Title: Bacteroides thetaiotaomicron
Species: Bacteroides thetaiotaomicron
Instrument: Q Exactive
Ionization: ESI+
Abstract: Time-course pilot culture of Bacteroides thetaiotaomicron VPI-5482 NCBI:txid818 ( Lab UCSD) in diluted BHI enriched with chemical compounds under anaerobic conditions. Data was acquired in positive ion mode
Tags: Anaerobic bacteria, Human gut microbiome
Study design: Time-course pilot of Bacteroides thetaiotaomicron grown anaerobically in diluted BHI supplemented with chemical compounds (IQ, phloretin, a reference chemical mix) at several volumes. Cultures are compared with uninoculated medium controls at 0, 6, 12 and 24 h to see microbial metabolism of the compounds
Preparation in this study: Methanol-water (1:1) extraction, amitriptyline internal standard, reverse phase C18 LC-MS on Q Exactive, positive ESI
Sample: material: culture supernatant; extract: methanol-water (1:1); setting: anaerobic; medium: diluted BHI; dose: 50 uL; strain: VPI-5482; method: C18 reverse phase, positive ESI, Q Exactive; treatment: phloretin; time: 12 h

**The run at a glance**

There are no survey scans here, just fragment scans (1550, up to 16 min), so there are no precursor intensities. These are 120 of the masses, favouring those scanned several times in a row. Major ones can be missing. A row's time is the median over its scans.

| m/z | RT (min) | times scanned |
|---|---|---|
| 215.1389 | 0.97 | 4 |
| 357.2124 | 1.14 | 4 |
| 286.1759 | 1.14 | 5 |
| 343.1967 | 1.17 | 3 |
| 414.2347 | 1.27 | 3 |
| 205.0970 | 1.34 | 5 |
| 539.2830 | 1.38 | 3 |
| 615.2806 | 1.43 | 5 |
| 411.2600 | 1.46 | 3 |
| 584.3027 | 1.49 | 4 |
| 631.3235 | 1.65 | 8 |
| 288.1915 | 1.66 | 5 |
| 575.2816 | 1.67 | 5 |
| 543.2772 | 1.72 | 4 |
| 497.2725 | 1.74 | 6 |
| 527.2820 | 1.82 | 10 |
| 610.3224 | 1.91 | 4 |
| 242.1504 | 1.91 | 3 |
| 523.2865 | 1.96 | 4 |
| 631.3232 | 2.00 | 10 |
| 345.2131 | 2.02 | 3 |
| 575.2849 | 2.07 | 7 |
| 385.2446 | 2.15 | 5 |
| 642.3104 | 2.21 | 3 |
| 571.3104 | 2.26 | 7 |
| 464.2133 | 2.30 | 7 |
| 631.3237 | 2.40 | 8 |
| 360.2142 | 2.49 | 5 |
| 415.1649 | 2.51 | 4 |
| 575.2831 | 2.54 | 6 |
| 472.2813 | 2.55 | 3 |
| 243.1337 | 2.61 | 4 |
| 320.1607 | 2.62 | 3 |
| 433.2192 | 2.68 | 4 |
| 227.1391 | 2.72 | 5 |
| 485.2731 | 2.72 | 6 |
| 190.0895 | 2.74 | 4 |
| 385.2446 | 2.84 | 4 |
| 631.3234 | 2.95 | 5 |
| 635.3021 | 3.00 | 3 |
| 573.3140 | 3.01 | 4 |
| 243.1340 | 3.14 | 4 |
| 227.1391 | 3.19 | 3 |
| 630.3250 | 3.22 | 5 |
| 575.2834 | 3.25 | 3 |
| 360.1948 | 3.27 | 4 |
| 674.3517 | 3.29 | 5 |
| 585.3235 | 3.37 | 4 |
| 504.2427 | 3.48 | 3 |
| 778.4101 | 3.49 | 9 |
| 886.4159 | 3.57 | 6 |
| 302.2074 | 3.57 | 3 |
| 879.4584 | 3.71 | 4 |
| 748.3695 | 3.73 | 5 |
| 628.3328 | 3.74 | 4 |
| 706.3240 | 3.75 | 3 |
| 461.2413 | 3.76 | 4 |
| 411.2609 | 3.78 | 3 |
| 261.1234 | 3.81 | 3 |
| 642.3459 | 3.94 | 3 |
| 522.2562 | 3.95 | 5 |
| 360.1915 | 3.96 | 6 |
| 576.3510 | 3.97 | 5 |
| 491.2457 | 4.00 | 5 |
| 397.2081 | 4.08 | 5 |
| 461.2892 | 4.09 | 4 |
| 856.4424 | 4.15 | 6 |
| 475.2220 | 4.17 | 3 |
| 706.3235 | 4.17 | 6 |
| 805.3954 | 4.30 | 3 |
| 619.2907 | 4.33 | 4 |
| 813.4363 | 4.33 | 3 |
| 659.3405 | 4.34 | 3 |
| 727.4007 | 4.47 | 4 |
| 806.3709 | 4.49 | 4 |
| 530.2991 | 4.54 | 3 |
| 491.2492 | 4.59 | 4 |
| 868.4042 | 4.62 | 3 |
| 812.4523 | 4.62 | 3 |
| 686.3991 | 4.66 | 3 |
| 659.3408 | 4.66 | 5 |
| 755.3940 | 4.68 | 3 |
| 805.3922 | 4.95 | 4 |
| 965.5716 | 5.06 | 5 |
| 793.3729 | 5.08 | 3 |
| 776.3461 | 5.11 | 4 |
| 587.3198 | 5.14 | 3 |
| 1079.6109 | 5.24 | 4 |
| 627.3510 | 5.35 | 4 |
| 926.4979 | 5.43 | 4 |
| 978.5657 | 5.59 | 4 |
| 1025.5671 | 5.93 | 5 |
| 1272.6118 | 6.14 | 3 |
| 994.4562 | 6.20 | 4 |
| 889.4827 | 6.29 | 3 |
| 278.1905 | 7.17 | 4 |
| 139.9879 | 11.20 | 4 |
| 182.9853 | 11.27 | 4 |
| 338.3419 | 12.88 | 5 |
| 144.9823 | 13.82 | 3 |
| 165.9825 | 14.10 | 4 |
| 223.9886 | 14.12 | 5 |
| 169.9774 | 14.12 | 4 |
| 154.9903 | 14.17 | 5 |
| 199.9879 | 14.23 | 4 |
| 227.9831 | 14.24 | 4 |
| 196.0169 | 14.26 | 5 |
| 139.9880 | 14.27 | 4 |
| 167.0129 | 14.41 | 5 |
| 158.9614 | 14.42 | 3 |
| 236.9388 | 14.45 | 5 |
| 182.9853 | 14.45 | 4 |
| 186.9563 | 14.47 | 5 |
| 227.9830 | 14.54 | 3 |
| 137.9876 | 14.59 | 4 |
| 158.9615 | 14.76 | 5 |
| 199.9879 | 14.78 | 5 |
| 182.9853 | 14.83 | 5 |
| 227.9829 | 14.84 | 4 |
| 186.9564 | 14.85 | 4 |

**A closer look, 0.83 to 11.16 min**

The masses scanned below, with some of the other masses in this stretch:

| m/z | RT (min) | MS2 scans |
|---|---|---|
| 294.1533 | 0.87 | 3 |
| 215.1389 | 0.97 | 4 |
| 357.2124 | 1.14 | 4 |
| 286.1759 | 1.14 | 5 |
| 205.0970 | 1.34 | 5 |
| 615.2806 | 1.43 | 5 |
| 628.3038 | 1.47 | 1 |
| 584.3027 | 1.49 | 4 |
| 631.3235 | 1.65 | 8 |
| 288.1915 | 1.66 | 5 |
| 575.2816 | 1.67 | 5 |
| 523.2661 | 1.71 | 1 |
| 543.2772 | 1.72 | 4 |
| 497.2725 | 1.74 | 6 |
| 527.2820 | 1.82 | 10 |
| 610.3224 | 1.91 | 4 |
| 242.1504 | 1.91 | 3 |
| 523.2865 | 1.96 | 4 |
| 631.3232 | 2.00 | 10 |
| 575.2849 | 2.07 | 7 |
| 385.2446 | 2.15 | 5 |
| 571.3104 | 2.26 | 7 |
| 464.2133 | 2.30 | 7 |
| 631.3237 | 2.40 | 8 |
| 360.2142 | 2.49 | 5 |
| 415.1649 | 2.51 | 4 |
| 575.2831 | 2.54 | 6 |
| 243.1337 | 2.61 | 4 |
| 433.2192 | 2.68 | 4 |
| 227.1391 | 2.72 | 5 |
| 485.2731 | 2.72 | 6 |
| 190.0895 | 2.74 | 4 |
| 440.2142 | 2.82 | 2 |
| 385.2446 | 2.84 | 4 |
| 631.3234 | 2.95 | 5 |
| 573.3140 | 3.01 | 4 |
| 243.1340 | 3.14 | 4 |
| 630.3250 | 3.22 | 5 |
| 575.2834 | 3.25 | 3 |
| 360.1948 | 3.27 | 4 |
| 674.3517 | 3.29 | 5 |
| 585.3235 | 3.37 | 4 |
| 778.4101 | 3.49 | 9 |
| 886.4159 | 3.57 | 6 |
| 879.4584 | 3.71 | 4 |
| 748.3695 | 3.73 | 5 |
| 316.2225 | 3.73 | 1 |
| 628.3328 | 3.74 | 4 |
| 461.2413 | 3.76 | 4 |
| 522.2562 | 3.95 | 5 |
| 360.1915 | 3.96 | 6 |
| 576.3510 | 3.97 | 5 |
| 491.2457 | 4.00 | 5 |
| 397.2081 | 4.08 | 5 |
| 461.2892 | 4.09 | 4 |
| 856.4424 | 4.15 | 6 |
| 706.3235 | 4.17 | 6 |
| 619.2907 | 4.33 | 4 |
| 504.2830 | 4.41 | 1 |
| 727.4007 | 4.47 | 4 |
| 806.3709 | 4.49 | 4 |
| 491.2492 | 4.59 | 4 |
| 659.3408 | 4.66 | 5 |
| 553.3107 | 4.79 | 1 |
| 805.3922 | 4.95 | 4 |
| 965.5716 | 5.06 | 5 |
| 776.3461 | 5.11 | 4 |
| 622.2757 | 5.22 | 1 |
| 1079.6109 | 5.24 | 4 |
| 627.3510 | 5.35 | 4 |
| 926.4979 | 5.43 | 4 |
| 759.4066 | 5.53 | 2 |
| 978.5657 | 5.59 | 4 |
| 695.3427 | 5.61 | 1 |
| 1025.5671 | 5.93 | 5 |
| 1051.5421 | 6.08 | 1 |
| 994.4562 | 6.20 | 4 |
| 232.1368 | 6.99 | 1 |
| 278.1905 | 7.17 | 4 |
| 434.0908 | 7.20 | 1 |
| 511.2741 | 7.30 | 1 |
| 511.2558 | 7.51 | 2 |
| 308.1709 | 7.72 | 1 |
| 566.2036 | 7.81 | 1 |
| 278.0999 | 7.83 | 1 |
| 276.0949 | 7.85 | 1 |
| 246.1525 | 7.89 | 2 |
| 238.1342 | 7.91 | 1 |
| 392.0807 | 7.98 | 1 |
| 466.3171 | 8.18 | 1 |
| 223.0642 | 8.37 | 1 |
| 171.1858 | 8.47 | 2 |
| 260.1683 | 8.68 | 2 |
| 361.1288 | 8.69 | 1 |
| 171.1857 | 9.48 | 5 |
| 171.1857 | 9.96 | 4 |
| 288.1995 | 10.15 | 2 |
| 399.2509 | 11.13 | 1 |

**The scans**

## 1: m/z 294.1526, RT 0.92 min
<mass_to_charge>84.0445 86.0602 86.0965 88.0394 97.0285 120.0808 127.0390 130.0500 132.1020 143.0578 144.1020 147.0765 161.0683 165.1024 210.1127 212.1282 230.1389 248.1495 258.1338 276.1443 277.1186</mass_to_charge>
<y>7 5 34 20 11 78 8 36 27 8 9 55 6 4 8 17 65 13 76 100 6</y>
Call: C12H24NO7+; most likely C12H23NO7 as [M+H]+. No structure assigned. (p = 0.91). Class: Carboxylic acids and derivatives.
Fragment ions: 276.1443: C12H22NO6+ loss of H2O; 258.1338: C12H20NO5+ loss of 2 H2O; 248.1495: C11H22NO5+ loss of CH2O2; 230.1389: C11H20NO4+ loss of CH2O2 + H2O; 212.1282: C11H18NO3+; 210.1127: C11H16NO3+; 144.1020: C7H14NO2+; 132.1020: C6H14NO2+; 130.0500: C5H8NO3+; 127.0390: C6H7O3+; 120.0808: C8H10N+; 97.0285: C5H5O2+; 88.0394: C3H6NO2+; 86.0965: C5H12N+; 86.0602: C4H8NO+; 84.0445: C4H6NO+
Ranked candidates for C12H23NO7 [M+H]+: CC(C)CC(NC(C=O)C(O)C(O)C(O)CO)C(=O)O: 0.07; CC(C)CC(NCC(=O)C(O)C(O)C(O)CO)C(=O)O: 0.06; something else: 0.87

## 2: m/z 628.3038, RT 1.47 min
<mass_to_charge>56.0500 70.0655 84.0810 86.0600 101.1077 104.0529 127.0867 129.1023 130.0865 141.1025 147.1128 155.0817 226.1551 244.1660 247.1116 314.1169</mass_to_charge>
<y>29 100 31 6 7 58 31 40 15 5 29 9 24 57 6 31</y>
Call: Fragments with one fitting formula: 147.1128 C6H15N2O2+, 101.1077 C5H13N2+, 86.0600 C4H8NO+, 84.0810 C5H10N+, 70.0655 C4H8N+, 56.0500 C3H6N+. Often a marker: 84.0810 (lysine or pipecolate immonium), 70.0655 (proline immonium); isomers are possible.

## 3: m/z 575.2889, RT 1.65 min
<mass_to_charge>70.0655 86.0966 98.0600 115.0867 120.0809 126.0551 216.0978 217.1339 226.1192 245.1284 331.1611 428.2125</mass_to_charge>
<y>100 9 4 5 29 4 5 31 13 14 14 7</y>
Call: Fragments with one fitting formula: 120.0809 C8H10N+, 86.0966 C5H12N+, 70.0655 C4H8N+. Often a marker: 120.0809 (phenylalanine immonium), 70.0655 (proline immonium); isomers are possible.

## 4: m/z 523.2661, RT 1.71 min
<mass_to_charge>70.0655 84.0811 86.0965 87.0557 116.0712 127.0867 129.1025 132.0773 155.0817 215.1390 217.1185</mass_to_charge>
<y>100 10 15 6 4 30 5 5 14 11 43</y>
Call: Fragments with one fitting formula: 129.1025 C6H13N2O+, 87.0557 C3H7N2O+, 86.0965 C5H12N+, 84.0811 C5H10N+, 70.0655 C4H8N+. Often a marker: 70.0655 (proline immonium); isomers are possible. Ranked ion formulas (unconfirmed): C26H39N2O9+, score 0.11.

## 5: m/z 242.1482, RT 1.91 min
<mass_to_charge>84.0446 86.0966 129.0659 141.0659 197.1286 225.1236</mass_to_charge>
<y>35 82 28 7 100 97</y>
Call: [M+H]+ of C11H19N3O3; a weak lead is CC(C)CC1NC(=O)C(CCC(N)=O)NC1=O or something close to it. (p = 0.64). Class: Carboxylic acids and derivatives.
Fragment ions: 225.1236: C11H17N2O3+ loss of NH3; 197.1286: C10H17N2O2+ loss of CH3NO; 141.0659: C6H9N2O2+; 129.0659: C5H9N2O2+; 86.0966: C5H12N+; 84.0446: C4H6NO+

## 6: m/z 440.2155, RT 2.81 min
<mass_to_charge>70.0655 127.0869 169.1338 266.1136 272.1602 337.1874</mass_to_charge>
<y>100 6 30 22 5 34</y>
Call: C19H30N5O7+; most likely C19H29N5O7 as [M+H]+. No structure assigned. (p = 0.96). Class: Polypeptides.
Fragment ions: 337.1874: C16H25N4O4+; 272.1602: C12H22N3O4+; 266.1136: C12H16N3O4+; 169.1338: C9H17N2O+; 127.0869: C6H11N2O+; 70.0655: C4H8N+
Ranked candidates for C19H29N5O7 [M+H]+: CC(C)C(NC(=O)C1CCCN1C(=O)CNC(=O)C1CCC(=O)N1)C(=O)NCC(=O)O (in silico): 0.22; something else: 0.78

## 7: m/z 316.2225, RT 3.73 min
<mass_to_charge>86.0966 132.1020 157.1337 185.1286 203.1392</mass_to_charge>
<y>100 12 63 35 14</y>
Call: C15H30N3O4+; most likely C15H29N3O4 as [M+H]+. No structure assigned. (p = 0.78).
Fragment ions: 203.1392: C9H19N2O3+; 185.1286: C9H17N2O2+; 157.1337: C8H17N2O+; 132.1020: C6H14NO2+; 86.0966: C5H12N+

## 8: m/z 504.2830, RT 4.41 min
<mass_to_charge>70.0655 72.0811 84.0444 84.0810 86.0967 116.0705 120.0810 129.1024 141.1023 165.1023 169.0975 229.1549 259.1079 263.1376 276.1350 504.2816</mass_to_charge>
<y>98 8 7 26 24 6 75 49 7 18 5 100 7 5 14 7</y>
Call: C25H38N5O6+; most likely C25H37N5O6 as [M+H]+. No structure assigned. (p = 0.94).
Fragment ions: 504.2816: precursor; 276.1350: C14H18N3O3+; 259.1079: C14H15N2O3+; 229.1549: C11H21N2O3+; 169.0975: C8H13N2O2+; 165.1023: C9H13N2O+; 141.1023: C7H13N2O+; 129.1024: C6H13N2O+; 120.0810: C8H10N+; 116.0705: C5H10NO2+; 86.0967: C5H12N+; 84.0810: C5H10N+; 84.0444: C4H6NO+; 72.0811: C4H10N+; 70.0655: C4H8N+

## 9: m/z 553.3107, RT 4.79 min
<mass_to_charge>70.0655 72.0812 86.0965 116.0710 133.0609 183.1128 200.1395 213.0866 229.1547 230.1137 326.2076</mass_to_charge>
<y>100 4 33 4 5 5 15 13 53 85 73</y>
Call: Fragments with one fitting formula: 86.0965 C5H12N+, 70.0655 C4H8N+. Often a marker: 86.0965 (leucine or isoleucine immonium), 70.0655 (proline immonium); isomers are possible.

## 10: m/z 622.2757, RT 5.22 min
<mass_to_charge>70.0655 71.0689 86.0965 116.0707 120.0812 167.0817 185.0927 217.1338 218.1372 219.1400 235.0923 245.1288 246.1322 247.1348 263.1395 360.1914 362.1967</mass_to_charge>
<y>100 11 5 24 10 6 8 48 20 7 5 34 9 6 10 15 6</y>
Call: Fragments with one fitting formula: 120.0812 C8H10N+, 116.0707 C5H10NO2+, 86.0965 C5H12N+, 70.0655 C4H8N+. Often a marker: 70.0655 (proline immonium); isomers are possible.

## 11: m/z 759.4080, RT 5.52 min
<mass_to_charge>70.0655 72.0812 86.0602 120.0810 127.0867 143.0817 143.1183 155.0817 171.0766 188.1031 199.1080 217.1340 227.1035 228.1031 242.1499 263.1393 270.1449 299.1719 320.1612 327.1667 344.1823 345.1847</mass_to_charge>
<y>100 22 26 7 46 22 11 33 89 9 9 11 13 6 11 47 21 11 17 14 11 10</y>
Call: Level 4: C28H63N4O19+.
Fragment ions: 345.1847: C24H25O2+; 344.1823: C15H26N3O6+; 320.1612: C16H22N3O4+; 270.1449: C12H20N3O4+; 263.1393: C14H19N2O3+; 242.1499: C11H20N3O3+; 228.1031: C14H14NO2+; 227.1035: C10H15N2O4+; 217.1340: C13H17N2O+; 199.1080: C9H15N2O3+; 188.1031: C7H14N3O3+; 171.0766: C7H11N2O3+; 155.0817: C7H11N2O2+; 143.1183: C7H15N2O+; 143.0817: C6H11N2O2+; 127.0867: C6H11N2O+; 120.0810: C8H10N+; 86.0602: C4H8NO+; 72.0812: C4H10N+; 70.0655: C4H8N+

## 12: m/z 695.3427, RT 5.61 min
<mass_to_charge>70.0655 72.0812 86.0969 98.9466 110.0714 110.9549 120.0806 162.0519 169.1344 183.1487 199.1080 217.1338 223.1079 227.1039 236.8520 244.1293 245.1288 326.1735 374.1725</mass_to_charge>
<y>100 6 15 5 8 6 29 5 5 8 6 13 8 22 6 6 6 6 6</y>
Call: C35H47N6O9+; most likely C35H46N6O9 as [M+H]+. No structure assigned. (p = 0.95). Class: Polypeptides.
Fragment ions: 374.1725: C19H24N3O5+; 245.1288: C14H17N2O2+; 244.1293: C10H18N3O4+; 223.1079: C11H15N2O3+; 217.1338: C13H17N2O+; 199.1080: C9H15N2O3+; 183.1487: C10H19N2O+; 169.1344: C9H17N2O+; 162.0519: C4H8N3O4+; 120.0806: C8H10N+; 110.0714: C5H8N3+; 86.0969: C5H12N+; 72.0812: C4H10N+; 70.0655: C4H8N+
Ranked candidates for C35H46N6O9 [M+H]+: CC(C)C(NC(=O)C(CCC(=O)O)NC(=O)C1CCCN1C(=O)C(N)Cc1ccccc1)C(=O)NC(Cc1ccccc1)C(=O)NCC(=O)O (in silico): 0.20; something else: 0.80

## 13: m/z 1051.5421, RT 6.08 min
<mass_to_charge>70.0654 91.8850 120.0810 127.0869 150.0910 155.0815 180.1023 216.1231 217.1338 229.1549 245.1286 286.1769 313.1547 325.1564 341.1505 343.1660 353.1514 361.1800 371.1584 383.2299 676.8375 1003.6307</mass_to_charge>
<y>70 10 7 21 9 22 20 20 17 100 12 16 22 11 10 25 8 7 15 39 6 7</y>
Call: C52H75N8O15+; most likely C52H74N8O15 as [M+H]+. No structure assigned. (p = 0.80). Class: Carboxylic acids and derivatives.
Fragment ions: 313.1547: C18H21N2O3+; 245.1286: C14H17N2O2+; 229.1549: C11H21N2O3+; 217.1338: C13H17N2O+; 216.1231: C10H18NO4+; 180.1023: C10H14NO2+; 155.0815: C7H11N2O2+; 150.0910: C9H12NO+; 127.0869: C6H11N2O+; 120.0810: C8H10N+; 70.0654: C4H8N+

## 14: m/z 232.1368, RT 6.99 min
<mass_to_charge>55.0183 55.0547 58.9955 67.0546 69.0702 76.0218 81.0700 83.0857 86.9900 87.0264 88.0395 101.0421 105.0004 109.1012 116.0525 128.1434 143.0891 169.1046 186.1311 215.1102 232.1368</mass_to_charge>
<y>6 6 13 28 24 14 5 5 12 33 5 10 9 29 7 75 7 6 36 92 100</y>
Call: [M+H]+ of C11H21NO2S, probably 2-heptyl-1,3-thiazolidine-4-carboxylic acid, CCCCCCCC1NC(C(=O)O)CS1. (p = 0.71). Class: Carboxylic acids and derivatives.
Fragment ions: 232.1368: precursor; 215.1102: C11H19O2S+ loss of NH3; 186.1311: C10H20NS+ loss of CH2O2; 169.1046: C10H17S+ loss of CH5NO2; 143.0891: C8H15S+ loss of C3H7NO2; 128.1434: C8H18N+; 116.0525: C5H10NS+; 109.1012: C8H13+; 105.0004: C3H5O2S+; 101.0421: C5H9S+; 88.0395: C3H6NO2+; 87.0264: C4H7S+; 86.9900: C3H3OS+; 83.0857: C6H11+; 81.0700: C6H9+; 76.0218: C2H6NS+; 69.0702: C5H9+; 67.0546: C5H7+; 58.9955: C2H3S+; 55.0547: C4H7+; 55.0183: C3H3O+
Ranked candidates for C11H21NO2S [M+H]+: 2-heptyl-1,3-thiazolidine-4-carboxylic acid, CCCCCCCC1NC(C(=O)O)CS1: 0.71; 2-heptan-3-yl-1,3-thiazolidine-4-carboxylic acid, CCCCC(CC)C1NC(C(=O)O)CS1: 0.03; something else: 0.26

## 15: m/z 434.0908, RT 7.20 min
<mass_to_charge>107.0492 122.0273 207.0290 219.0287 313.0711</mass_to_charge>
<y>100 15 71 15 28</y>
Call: C20H20NO8S+; most likely C20H19NO8S as [M+H]+. No structure assigned. (p = 0.72).
Fragment ions: 313.0711: C17H13O6+; 219.0287: C11H7O5+; 207.0290: C10H7O5+; 122.0273: C3H8NO2S+; 107.0492: C7H7O+

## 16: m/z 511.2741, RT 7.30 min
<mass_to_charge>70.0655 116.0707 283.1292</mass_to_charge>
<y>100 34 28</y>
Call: C24H39N4O8+; most likely C24H38N4O8 as [M+H]+. No structure assigned. A better scan would help confirm this. (p = 0.70).
Fragment ions: 283.1292: C13H19N2O5+; 116.0707: C5H10NO2+; 70.0655: C4H8N+

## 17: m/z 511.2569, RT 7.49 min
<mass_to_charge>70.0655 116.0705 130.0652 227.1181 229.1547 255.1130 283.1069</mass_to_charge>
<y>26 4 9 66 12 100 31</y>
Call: C27H35N4O6+; most likely C27H34N4O6 as [M+H]+. No structure assigned. A better scan would help confirm this. (p = 0.70).
Fragment ions: 283.1069: C16H15N2O3+; 255.1130: C15H15N2O2+; 229.1547: C11H21N2O3+; 227.1181: C14H15N2O+; 130.0652: C9H8N+; 116.0705: C5H10NO2+; 70.0655: C4H8N+

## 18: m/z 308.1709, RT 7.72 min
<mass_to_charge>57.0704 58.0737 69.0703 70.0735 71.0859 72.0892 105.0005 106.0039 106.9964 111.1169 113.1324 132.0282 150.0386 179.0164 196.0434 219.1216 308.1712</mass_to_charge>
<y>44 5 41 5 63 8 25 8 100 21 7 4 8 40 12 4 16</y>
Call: Tentative composition C14H28NO4S+. The selected precursor is its M+2 isotope peak. (p = 0.76)

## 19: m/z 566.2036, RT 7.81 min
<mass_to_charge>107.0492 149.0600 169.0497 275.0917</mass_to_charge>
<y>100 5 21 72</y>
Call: Tentatively phloretin, O=C(CCc1ccc(O)cc1)c1c(O)cc(O)cc1O (C15H14O5, [2M+NH4]+). Another ion of the same compound would help confirm this. (p = 0.61).
Fragment ions: 275.0917: C15H15O5+; 169.0497: C8H9O4+; 149.0600: C9H9O2+; 107.0492: C7H7O+

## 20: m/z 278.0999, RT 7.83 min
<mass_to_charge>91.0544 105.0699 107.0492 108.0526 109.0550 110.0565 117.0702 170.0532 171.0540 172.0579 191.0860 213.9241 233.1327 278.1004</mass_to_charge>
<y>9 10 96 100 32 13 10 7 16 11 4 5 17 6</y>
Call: Fragments with one fitting formula: 117.0702 C9H9+, 105.0699 C8H9+, 91.0544 C7H7+.

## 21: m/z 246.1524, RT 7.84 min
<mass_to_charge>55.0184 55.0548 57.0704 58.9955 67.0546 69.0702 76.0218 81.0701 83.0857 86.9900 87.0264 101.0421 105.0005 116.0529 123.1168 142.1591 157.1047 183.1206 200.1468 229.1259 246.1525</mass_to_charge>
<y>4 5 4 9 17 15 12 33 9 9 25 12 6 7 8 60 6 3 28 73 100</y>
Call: [M+H]+ of C12H23NO2S, probably 2-octyl-1,3-thiazolidine-4-carboxylic acid, CCCCCCCCC1NC(C(=O)O)CS1. (p = 0.70). Class: Carboxylic acids and derivatives.
Fragment ions: 246.1525: precursor; 229.1259: C12H21O2S+ loss of NH3; 200.1468: C11H22NS+ loss of CH2O2; 183.1206: C11H19S+ loss of CH5NO2; 157.1047: C9H17S+ loss of C3H7NO2; 142.1591: C9H20N+; 123.1168: C9H15+; 116.0529: C5H10NS+; 105.0005: C3H5O2S+; 101.0421: C5H9S+; 87.0264: C4H7S+; 86.9900: C3H3OS+; 83.0857: C6H11+; 81.0701: C6H9+; 76.0218: C2H6NS+; 69.0702: C5H9+; 67.0546: C5H7+; 58.9955: C2H3S+; 57.0704: C4H9+ from *CCCC; 55.0548: C4H7+; 55.0184: C3H3O+
Ranked candidates for C12H23NO2S [M+H]+: 2-octyl-1,3-thiazolidine-4-carboxylic acid, CCCCCCCCC1NC(C(=O)O)CS1: 0.70; something else: 0.30

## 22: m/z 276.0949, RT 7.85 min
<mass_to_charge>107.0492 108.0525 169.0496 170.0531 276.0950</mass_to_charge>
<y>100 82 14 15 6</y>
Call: [M+H]+ of C15H14O5, probably phloretin, O=C(CCc1ccc(O)cc1)c1c(O)cc(O)cc1O. (p = 0.87) Class: Linear 1,3-diarylpropanoids. The selected precursor is its M+1 isotope peak.

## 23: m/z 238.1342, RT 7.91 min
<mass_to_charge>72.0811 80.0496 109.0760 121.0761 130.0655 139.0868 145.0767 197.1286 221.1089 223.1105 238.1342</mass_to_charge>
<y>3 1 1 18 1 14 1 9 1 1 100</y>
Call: C15H16N3+; most likely C15H15N3 as [M+H]+. No structure assigned.

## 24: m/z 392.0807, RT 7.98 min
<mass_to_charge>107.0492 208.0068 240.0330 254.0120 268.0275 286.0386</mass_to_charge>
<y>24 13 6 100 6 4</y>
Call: Tentative composition C18H18NO7S+. (p = 0.52).
Fragment ions: 286.0386: C11H12NO6S+; 268.0275: C11H10NO5S+; 254.0120: C10H8NO5S+; 240.0330: C10H10NO4S+; 208.0068: C9H6NO3S+; 107.0492: C7H7O+

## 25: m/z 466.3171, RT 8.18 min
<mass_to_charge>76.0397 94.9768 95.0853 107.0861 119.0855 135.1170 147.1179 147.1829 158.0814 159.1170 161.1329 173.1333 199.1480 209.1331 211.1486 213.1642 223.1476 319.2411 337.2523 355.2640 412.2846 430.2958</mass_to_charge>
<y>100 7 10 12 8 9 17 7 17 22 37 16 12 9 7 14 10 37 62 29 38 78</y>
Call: Tentatively glycohyocholic acid, CC(CCC(=O)NCC(=O)O)C1CCC2C3C(O)C(O)C4CC(O)CCC4(C)C3CCC12C (C26H43NO6, [M+H]+). (p = 0.68). Class: Steroids and steroid derivatives.
Fragment ions: 430.2958: C26H40NO4+ loss of 2 H2O; 412.2846: C26H38NO3+ loss of 3 H2O; 355.2640: C24H35O2+; 337.2523: C24H33O+; 319.2411: C24H31+; 223.1476: C17H19+; 213.1642: C16H21+; 211.1486: C16H19+; 209.1331: C16H17+; 199.1480: C15H19+; 173.1333: C13H17+; 161.1329: C12H17+; 159.1170: C12H15+; 158.0814: C7H12NO3+; 147.1179: C11H15+; 135.1170: C10H15+; 119.0855: C9H11+; 107.0861: C8H11+; 95.0853: C7H11+; 76.0397: C2H6NO2+
Ranked candidates for C26H43NO6 [M+H]+: glycohyocholic acid, CC(CCC(=O)NCC(=O)O)C1CCC2C3C(O)C(O)C4CC(O)CCC4(C)C3CCC12C: 0.68; something else: 0.32

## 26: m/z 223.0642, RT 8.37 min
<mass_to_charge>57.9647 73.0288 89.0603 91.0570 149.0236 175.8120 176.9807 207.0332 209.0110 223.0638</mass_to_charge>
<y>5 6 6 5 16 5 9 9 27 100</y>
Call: Fragments with one fitting formula: 89.0603 C4H9O2+, 73.0288 C3H5O2+. Often a marker: 89.0603 (polyethylene glycol unit); isomers are possible.

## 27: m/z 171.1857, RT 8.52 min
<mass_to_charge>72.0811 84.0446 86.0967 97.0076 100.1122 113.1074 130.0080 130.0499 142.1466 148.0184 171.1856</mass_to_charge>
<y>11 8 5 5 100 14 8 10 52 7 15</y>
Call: C10H23N2+; most likely C10H22N2 as [M+H]+. No structure assigned. (p = 0.85).
Fragment ions: 171.1856: precursor; 113.1074: C6H13N2+ loss of C4H10; 100.1122: C6H14N+ loss of C4H9N; 86.0967: C5H12N+ loss of C5H11N; 72.0811: C4H10N+ loss of C6H13N
Ranked candidates for C10H22N2 [M+H]+: N,N,N',N'-tetraethylethene-1,2-diamine, CCN(C=CN(CC)CC)CC: 0.17; something else: 0.83

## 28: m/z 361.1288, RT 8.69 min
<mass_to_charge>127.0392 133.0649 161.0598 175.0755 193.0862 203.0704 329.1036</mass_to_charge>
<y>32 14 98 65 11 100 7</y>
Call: C19H21O7+; most likely C19H20O7 as [M+H]+. No structure assigned. (p = 0.79).
Fragment ions: 329.1036: C18H17O6+ loss of CH4O; 203.0704: C12H11O3+; 193.0862: C11H13O3+; 175.0755: C11H11O2+; 161.0598: C10H9O2+; 133.0649: C9H9O+; 127.0392: C6H7O3+

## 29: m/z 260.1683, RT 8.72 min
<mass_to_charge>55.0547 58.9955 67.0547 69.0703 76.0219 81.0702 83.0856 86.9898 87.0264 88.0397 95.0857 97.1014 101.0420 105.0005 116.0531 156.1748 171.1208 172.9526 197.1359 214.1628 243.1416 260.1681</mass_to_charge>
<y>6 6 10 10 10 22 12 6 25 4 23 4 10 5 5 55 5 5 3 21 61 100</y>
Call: Tentatively 2-nonyl-1,3-thiazolidine-4-carboxylic acid, CCCCCCCCCC1NC(C(=O)O)CS1 (C13H25NO2S, [M+H]+). (p = 0.58). Class: Carboxylic acids and derivatives.
Fragment ions: 260.1681: precursor; 243.1416: C13H23O2S+ loss of NH3; 214.1628: C12H24NS+ loss of CH2O2; 197.1359: C12H21S+ loss of CH5NO2; 171.1208: C10H19S+ loss of C3H7NO2; 156.1748: C10H22N+; 116.0531: C5H10NS+; 105.0005: C3H5O2S+; 101.0420: C5H9S+; 97.1014: C7H13+; 95.0857: C7H11+; 88.0397: C3H6NO2+; 87.0264: C4H7S+; 86.9898: C3H3OS+; 83.0856: C6H11+; 81.0702: C6H9+; 76.0219: C2H6NS+; 69.0703: C5H9+; 67.0547: C5H7+; 58.9955: C2H3S+; 55.0547: C4H7+
Ranked candidates for C13H25NO2S [M+H]+: 2-nonyl-1,3-thiazolidine-4-carboxylic acid, CCCCCCCCCC1NC(C(=O)O)CS1: 0.58; something else: 0.42

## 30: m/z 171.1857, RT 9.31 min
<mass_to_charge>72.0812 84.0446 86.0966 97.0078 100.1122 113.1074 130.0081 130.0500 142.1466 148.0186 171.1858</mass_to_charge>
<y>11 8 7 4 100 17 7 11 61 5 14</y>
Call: C10H23N2+; most likely C10H22N2 as [M+H]+. No structure assigned. (p = 0.86).
Fragment ions: 171.1858: precursor; 113.1074: C6H13N2+ loss of C4H10; 100.1122: C6H14N+ loss of C4H9N; 86.0966: C5H12N+ loss of C5H11N; 72.0812: C4H10N+ loss of C6H13N
Ranked candidates for C10H22N2 [M+H]+: N,N,N',N'-tetraethylethene-1,2-diamine, CCN(C=CN(CC)CC)CC: 0.17; something else: 0.83

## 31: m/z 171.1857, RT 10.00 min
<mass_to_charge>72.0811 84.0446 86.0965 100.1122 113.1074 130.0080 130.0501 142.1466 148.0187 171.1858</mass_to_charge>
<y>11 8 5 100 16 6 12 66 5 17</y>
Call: C10H23N2+; most likely C10H22N2 as [M+H]+. No structure assigned. (p = 0.86).
Fragment ions: 171.1858: precursor; 113.1074: C6H13N2+ loss of C4H10; 100.1122: C6H14N+ loss of C4H9N; 86.0965: C5H12N+ loss of C5H11N; 72.0811: C4H10N+ loss of C6H13N
Ranked candidates for C10H22N2 [M+H]+: N,N,N',N'-tetraethylethene-1,2-diamine, CCN(C=CN(CC)CC)CC: 0.17; something else: 0.83

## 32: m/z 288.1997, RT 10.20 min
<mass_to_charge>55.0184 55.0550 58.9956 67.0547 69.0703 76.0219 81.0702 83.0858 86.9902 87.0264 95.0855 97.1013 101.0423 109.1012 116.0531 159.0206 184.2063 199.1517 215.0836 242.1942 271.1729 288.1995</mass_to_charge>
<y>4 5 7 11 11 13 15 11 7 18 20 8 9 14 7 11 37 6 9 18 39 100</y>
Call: [M+H]+ of C15H29NO2S; a weak lead is 2-undecyl-1,3-thiazolidine-4-carboxylic Acid, CCCCCCCCCCCC1NC(C(=O)O)CS1 or something close to it. (p = 0.58). Class: Carboxylic acids and derivatives.
Fragment ions: 288.1995: precursor; 271.1729: C15H27O2S+ loss of NH3; 242.1942: C14H28NS+ loss of CH2O2; 199.1517: C12H23S+ loss of C3H7NO2; 184.2063: C12H26N+; 116.0531: C5H10NS+; 109.1012: C8H13+; 101.0423: C5H9S+; 97.1013: C7H13+; 95.0855: C7H11+; 87.0264: C4H7S+; 86.9902: C3H3OS+; 83.0858: C6H11+; 81.0702: C6H9+; 76.0219: C2H6NS+; 69.0703: C5H9+; 67.0547: C5H7+; 58.9956: C2H3S+; 55.0550: C4H7+; 55.0184: C3H3O+

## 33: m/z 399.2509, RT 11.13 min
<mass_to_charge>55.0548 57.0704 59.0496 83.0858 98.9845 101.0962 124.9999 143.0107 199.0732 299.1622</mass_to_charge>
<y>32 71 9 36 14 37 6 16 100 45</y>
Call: The ion is C18H40O7P+. (p = 1.00). Class: Organic phosphoric acids and derivatives.
Fragment ions: 299.1622: C12H28O6P+; 199.0732: C6H16O5P+; 143.0107: C2H8O5P+; 124.9999: C2H6O4P+; 101.0962: C6H13O+; 98.9845: H4O4P+; 83.0858: C6H11+; 59.0496: C3H7O+; 57.0704: C4H9+; 55.0548: C4H7+

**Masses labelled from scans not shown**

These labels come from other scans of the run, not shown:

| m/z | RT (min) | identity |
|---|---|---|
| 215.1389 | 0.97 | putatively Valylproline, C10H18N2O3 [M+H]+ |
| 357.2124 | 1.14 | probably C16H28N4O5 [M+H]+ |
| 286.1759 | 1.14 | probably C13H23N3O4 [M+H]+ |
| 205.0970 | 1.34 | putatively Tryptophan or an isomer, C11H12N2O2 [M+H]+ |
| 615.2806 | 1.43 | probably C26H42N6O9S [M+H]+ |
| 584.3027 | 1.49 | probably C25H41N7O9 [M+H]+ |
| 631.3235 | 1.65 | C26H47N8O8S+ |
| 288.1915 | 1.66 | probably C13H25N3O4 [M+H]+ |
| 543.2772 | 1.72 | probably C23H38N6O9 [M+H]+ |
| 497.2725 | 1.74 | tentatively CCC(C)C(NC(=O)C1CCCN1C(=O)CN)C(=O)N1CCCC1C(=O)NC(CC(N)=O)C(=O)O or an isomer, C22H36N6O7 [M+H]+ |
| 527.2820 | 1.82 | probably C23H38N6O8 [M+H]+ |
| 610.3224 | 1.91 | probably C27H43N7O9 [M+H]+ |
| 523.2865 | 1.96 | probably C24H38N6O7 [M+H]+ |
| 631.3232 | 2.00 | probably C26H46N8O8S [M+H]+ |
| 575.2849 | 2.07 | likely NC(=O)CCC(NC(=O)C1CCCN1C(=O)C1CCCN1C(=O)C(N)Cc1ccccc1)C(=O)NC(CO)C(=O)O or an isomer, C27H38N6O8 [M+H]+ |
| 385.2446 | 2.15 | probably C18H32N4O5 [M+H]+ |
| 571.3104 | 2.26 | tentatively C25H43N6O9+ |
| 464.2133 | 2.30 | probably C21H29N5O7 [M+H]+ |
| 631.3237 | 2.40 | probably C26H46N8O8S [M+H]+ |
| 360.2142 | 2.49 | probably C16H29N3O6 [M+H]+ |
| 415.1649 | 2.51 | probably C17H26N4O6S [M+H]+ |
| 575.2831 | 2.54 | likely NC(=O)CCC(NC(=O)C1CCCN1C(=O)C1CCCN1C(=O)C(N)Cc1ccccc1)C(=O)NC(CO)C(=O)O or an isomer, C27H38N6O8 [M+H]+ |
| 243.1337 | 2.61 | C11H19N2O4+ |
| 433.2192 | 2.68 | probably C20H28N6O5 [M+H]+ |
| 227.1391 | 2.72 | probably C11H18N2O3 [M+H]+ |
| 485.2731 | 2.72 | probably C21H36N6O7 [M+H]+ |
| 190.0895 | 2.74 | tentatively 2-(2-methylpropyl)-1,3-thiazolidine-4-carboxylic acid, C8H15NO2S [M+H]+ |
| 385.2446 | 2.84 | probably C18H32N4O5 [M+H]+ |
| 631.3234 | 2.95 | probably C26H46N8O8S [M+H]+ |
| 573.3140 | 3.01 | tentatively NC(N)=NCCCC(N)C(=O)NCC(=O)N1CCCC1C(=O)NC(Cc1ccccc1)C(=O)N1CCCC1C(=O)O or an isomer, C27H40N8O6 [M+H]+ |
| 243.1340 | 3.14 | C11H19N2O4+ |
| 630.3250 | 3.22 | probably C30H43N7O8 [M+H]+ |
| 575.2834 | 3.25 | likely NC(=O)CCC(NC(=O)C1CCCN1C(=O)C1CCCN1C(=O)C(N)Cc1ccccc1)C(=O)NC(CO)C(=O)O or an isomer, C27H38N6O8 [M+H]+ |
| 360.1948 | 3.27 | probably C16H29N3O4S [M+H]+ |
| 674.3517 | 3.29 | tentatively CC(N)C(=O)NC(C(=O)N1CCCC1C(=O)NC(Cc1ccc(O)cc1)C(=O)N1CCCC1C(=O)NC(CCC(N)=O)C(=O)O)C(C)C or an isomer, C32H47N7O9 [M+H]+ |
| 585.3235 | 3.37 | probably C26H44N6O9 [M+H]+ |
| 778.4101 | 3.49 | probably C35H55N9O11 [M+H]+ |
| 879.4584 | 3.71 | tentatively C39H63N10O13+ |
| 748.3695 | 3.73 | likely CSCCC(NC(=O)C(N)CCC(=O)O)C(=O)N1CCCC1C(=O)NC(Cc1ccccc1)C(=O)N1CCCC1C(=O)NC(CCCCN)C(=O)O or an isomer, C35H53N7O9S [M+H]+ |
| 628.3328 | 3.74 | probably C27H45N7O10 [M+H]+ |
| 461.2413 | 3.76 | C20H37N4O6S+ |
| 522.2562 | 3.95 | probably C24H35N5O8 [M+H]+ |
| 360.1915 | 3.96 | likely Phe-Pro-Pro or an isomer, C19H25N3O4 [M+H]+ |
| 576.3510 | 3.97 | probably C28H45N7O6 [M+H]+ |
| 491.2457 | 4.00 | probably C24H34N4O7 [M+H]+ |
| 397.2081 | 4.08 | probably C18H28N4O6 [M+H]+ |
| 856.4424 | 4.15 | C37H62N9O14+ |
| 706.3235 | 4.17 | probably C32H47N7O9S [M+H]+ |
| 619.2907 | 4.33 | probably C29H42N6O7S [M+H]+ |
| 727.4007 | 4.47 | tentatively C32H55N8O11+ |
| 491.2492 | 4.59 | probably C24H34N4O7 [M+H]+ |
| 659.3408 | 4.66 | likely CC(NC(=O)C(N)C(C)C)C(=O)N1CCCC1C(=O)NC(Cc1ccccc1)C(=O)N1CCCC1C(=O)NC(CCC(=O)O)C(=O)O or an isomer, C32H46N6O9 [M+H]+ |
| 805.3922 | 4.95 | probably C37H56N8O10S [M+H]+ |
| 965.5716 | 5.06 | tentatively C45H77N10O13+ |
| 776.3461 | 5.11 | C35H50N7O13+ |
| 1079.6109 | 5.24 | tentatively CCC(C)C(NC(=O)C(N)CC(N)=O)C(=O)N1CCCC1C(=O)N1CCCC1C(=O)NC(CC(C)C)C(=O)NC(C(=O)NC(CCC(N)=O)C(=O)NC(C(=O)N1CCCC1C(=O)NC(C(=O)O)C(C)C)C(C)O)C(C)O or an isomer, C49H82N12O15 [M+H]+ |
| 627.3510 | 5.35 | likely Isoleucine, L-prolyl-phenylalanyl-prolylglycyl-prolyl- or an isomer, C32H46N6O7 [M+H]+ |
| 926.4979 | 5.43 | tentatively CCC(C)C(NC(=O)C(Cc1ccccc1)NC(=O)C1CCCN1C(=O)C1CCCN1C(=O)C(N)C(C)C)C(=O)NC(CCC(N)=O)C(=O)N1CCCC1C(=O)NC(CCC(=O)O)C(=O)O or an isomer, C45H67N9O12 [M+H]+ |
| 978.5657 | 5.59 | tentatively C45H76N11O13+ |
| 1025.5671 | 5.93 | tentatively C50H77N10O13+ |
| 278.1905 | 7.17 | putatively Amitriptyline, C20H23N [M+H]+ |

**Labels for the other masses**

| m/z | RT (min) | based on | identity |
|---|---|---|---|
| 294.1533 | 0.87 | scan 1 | probably C12H23NO7 [M+H]+ |
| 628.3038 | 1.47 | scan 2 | unlabelled |
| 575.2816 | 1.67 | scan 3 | unlabelled |
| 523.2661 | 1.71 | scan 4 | unlabelled |
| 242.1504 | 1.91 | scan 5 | tentatively CC(C)CC1NC(=O)C(CCC(N)=O)NC1=O or an isomer, C11H19N3O3 [M+H]+ |
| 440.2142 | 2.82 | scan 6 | probably C19H29N5O7 [M+H]+ |
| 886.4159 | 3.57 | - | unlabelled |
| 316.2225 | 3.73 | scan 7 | probably C15H29N3O4 [M+H]+ |
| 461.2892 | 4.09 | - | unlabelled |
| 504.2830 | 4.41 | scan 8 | probably C25H37N5O6 [M+H]+ |
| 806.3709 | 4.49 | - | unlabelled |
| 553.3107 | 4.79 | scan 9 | unlabelled |
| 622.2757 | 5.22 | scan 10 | unlabelled |
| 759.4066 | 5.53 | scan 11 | C28H63N4O19+ |
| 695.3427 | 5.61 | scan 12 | probably C35H46N6O9 [M+H]+ |
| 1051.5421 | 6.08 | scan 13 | probably C52H74N8O15 [M+H]+ |
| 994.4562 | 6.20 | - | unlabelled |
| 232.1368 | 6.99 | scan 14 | likely 2-heptyl-1,3-thiazolidine-4-carboxylic acid, C11H21NO2S [M+H]+ |
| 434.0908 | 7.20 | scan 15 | probably C20H19NO8S [M+H]+ |
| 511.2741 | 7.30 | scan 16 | probably C24H38N4O8 [M+H]+ |
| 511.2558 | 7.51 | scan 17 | probably C27H34N4O6 [M+H]+ |
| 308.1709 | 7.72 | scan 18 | perhaps an isotope peak of C14H28NO4S+ |
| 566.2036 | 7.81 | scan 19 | tentatively phloretin, C15H14O5 [2M+NH4]+ |
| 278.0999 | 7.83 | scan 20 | unlabelled |
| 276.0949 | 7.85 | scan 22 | perhaps an isotope peak of C15H15O5+ |
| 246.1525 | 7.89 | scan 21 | likely 2-octyl-1,3-thiazolidine-4-carboxylic acid, C12H23NO2S [M+H]+ |
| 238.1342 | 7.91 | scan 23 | probably C15H15N3 [M+H]+ |
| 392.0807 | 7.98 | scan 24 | tentatively C18H18NO7S+ |
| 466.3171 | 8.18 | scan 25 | tentatively glycohyocholic acid, C26H43NO6 [M+H]+ |
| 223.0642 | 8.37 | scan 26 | unlabelled |
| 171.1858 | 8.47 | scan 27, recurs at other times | probably C10H22N2 [M+H]+ (perhaps background, or a peak's tail) |
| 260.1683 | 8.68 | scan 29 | tentatively 2-nonyl-1,3-thiazolidine-4-carboxylic acid, C13H25NO2S [M+H]+ |
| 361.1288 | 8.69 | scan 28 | probably C19H20O7 [M+H]+ |
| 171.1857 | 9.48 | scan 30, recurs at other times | probably C10H22N2 [M+H]+ (perhaps background, or a peak's tail) |
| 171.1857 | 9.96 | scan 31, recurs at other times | probably C10H22N2 [M+H]+ (perhaps background, or a peak's tail) |
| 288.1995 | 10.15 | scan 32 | tentatively 2-undecyl-1,3-thiazolidine-4-carboxylic Acid or an isomer, C15H29NO2S [M+H]+ |
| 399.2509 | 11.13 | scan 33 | C18H40O7P+ |